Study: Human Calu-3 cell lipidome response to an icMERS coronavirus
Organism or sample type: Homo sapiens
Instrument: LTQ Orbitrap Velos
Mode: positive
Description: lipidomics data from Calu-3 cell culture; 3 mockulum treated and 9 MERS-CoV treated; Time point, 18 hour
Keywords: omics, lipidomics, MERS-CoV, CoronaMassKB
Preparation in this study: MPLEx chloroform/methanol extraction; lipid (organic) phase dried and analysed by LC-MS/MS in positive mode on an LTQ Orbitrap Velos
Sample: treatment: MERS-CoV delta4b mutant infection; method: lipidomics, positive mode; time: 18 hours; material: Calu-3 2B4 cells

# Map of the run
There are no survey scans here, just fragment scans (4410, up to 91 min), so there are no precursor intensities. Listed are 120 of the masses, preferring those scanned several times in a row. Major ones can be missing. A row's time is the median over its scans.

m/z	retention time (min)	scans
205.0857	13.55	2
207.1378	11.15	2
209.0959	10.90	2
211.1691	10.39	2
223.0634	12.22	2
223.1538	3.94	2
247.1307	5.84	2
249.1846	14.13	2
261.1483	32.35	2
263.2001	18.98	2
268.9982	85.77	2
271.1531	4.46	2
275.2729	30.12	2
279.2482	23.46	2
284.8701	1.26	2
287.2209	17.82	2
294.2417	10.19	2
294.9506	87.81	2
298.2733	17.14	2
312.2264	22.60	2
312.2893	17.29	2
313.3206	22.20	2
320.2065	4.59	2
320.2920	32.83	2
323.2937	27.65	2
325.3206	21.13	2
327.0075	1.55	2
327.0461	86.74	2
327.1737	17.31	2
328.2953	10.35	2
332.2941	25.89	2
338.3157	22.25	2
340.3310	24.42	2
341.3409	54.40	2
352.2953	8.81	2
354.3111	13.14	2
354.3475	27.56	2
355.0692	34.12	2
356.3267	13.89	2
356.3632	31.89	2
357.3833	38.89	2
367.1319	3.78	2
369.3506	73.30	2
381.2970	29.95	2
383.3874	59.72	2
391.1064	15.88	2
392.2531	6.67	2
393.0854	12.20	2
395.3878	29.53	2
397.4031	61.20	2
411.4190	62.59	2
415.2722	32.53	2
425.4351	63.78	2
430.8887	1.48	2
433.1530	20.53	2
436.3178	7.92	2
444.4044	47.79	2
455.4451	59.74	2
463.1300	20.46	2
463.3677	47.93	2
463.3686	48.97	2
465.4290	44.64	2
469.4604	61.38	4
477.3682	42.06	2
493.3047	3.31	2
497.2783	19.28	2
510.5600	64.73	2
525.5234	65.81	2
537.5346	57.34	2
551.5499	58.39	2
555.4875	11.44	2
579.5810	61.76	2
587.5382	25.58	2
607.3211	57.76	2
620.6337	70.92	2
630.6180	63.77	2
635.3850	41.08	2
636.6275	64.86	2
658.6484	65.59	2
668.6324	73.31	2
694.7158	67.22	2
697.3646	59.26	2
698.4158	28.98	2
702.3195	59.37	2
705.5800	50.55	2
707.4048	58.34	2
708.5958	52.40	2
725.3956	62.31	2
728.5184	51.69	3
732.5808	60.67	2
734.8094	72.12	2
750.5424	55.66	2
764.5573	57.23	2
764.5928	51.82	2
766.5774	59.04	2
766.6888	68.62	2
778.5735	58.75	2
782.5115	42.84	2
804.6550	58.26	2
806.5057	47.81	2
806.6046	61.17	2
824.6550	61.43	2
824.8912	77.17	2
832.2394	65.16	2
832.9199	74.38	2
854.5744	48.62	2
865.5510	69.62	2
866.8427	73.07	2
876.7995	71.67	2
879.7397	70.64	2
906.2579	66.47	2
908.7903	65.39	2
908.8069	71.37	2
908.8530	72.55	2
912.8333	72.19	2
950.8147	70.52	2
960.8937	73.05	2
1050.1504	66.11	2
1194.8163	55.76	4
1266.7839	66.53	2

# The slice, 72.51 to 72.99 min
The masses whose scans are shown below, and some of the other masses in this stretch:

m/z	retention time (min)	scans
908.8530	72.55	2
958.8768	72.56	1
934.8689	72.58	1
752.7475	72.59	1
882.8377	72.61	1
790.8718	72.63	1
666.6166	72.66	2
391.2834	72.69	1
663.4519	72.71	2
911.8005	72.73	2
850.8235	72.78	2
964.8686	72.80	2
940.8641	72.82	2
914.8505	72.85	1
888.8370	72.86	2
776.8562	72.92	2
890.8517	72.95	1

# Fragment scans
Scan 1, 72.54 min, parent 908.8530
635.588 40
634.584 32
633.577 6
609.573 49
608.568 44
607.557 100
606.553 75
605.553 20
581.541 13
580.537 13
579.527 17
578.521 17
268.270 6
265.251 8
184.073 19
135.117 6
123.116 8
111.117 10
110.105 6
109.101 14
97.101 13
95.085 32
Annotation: Composition C57H112NO6+; not identified further. The selected precursor is its M+2 isotope peak.

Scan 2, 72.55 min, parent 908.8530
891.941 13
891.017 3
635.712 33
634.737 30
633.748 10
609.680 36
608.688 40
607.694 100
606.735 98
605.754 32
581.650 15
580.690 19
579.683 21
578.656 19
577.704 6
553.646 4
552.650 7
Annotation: Ion formula probably C57H112NO6+. The selected precursor is its M+2 isotope peak.

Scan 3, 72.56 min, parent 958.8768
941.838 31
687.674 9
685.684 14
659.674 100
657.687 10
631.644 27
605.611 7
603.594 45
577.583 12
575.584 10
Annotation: Ion formula probably C61H116NO6+.

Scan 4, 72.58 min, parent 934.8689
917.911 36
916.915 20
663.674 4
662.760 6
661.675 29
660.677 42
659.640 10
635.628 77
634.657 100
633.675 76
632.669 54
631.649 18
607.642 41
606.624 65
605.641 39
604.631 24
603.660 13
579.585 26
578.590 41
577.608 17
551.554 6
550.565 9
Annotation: Ion formula probably C59H114NO6+. The selected precursor is its M+2 isotope peak.

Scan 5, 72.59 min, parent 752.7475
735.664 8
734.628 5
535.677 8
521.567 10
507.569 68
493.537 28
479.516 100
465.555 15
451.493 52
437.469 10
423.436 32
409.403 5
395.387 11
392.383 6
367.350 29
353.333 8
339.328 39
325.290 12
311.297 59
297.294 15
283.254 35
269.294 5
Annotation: Ion formula probably C48H98NO4+. A better scan would help confirm this.

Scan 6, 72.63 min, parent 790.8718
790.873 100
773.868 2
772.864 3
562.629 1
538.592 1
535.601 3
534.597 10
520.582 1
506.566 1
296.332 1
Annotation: [M+H]+ of C54H111NO; a weak lead is N,N-dioctadecyloctadecan-1-amine oxide, CCCCCCCCCCCCCCCCCC[N+]([O-])(CCCCCCCCCCCCCCCCCC)CCCCCCCCCCCCCCCCCC or something close to it. (p = 0.60).
Peaks:
  296.332: C20H42N+
  506.566: C35H72N+
  520.582: C36H74N+
  534.597: C37H76N+
  538.592: C36H76NO+
  562.629: C39H80N+
  772.864: C54H110N+ (loss of H2O)
  790.873: C54H112NO+ precursor

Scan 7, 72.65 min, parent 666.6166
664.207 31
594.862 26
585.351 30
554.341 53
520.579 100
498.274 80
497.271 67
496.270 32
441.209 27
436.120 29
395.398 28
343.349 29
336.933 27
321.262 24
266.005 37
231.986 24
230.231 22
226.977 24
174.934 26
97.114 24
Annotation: Composition C45H80NO2+; not identified further. A better scan would help confirm this.

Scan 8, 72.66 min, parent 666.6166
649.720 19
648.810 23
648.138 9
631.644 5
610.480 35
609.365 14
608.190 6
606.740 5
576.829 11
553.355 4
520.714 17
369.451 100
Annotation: Ion formula probably C45H80NO2+. A better scan would help confirm this.

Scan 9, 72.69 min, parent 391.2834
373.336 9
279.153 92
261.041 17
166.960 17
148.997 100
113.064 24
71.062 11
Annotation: Ion formula probably C24H39O4+. Some main peaks are unassigned, so the spectrum may be mixed.

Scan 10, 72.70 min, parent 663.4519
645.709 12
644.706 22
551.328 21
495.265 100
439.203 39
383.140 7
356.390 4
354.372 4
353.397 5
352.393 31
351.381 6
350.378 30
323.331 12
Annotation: Likely formula C42H63O4P ([M+H]+, ion C42H64O4P+). (p = 0.88).
Candidates for C42H63O4P [M+H]+, with the chance of each:
  Tris(2,4-di-tert-butylphenyl)phosphate, CC(C)(C)c1ccc(OP(=O)(Oc2ccc(C(C)(C)C)cc2C(C)(C)C)Oc2ccc(C(C)(C)C)cc2C(C)(C)C)c(C(C)(C)C)c1: 31%
  tris(2,5-ditert-butylphenyl) phosphate, CC(C)(C)c1ccc(C(C)(C)C)c(OP(=O)(Oc2cc(C(C)(C)C)ccc2C(C)(C)C)Oc2cc(C(C)(C)C)ccc2C(C)(C)C)c1: 4%
  other: 65%
Peaks:
  323.331: C22H43O+
  383.140: C22H24O4P+
  439.203: C26H32O4P+
  495.265: C30H40O4P+
  551.328: C34H48O4P+

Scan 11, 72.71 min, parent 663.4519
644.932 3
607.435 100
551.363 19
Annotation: Composition C42H64O4P+; not identified further. A better scan would help confirm this. Some main peaks are unassigned, so the spectrum may be mixed.

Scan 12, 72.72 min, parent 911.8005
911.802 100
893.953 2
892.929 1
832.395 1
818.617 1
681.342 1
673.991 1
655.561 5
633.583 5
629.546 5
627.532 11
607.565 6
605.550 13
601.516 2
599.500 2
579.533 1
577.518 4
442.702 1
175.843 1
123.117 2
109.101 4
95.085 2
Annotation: Likely formula C57H108O6 ([M+Na]+, ion C57H108NaO6+). (p = 0.72).
Peaks:
  95.085: C7H11+
  109.101: C8H13+
  123.117: C9H15+
  599.500: C37H68NaO4+
  627.532: C39H72NaO4+
  629.546: C39H74NaO4+
  633.583: C41H77O4+
  655.561: C41H76NaO4+
  911.802: C57H108NaO6+ precursor

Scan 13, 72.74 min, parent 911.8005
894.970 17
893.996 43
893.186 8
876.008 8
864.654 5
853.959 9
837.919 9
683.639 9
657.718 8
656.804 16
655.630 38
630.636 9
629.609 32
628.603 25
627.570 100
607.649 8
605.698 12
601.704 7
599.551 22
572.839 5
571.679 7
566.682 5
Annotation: Ion formula probably C57H108NaO6+. A better scan would help confirm this.

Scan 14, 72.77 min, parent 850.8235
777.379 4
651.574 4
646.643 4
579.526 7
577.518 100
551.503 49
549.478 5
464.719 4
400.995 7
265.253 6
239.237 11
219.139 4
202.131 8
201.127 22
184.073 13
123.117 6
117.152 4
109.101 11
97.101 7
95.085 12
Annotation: Ion formula probably C54H108NO5+. A better scan would help confirm this. (p = 0.66).
Peaks:
  95.085: C7H11+
  97.101: C7H13+
  109.101: C8H13+
  123.117: C9H15+
  201.127: C14H17O+
  239.237: C16H31O+
  265.253: C18H33O+
  551.503: C35H67O4+

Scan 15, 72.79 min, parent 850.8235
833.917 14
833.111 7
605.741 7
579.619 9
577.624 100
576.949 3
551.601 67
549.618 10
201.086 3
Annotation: Ion formula probably C54H108NO5+. A better scan would help confirm this.

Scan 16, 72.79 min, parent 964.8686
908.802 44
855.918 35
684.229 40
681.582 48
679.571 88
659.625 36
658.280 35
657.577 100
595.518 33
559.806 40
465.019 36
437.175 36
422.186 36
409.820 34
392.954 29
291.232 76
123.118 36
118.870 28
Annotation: Ion formula probably C63H114NO5+. A better scan would help confirm this.

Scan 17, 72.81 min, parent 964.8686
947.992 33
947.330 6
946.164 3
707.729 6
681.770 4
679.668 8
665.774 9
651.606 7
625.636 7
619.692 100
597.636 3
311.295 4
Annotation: Ion formula probably C63H114NO5+. A better scan would help confirm this.

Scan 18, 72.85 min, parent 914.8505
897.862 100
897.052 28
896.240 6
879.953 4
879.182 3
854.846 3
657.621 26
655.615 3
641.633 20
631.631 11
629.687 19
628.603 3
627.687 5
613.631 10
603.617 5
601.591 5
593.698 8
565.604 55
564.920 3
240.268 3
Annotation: Ion formula probably C59H112NO5+. A better scan would help confirm this.

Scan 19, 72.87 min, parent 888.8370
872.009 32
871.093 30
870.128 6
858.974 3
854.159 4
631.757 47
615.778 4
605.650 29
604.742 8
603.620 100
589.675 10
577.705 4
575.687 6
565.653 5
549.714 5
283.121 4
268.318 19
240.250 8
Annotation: Ion formula probably C57H110NO5+. A better scan would help confirm this.

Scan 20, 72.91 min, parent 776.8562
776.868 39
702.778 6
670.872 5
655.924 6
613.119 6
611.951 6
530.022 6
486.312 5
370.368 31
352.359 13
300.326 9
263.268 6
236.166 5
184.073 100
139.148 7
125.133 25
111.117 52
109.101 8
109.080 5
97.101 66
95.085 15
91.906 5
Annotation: By mass alone: 139.148 C10H19+, 125.133 C9H17+, 111.117 C8H15+, 109.101 C8H13+, 97.101 C7H13+, 95.085 C7H11+. No confident formula. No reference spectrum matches.

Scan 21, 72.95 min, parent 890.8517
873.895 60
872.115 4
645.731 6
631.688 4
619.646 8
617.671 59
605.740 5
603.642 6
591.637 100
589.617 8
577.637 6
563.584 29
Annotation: Ion formula probably C57H112NO5+. Some main peaks are unassigned, so the spectrum may be mixed.

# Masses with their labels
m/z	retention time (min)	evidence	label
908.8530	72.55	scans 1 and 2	perhaps an isotope peak of C57H112NO6+
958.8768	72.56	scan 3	tentatively C61H116NO6+
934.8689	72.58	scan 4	perhaps an isotope peak of C59H114NO6+
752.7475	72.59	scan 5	tentatively C48H98NO4+
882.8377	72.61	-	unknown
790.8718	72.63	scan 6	tentatively N,N-dioctadecyloctadecan-1-amine oxide or an isomer, C54H111NO [M+H]+, usually a lab contaminant
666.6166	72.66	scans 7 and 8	probably C45H80NO2+
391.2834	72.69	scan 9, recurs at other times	tentatively C24H39O4+ (the spectrum may be mixed) (perhaps background, or a peak's tail)
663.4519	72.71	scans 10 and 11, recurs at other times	probably C42H63O4P [M+H]+ (perhaps background, or a peak's tail)
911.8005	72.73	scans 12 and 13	probably C57H108O6 [M+Na]+
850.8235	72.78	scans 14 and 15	tentatively C54H108NO5+
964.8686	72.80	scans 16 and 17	tentatively C63H114NO5+
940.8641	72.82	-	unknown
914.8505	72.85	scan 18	tentatively C59H112NO5+
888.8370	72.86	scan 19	tentatively C57H110NO5+
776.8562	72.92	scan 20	unknown
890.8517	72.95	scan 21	tentatively C57H112NO5+ (the spectrum may be mixed)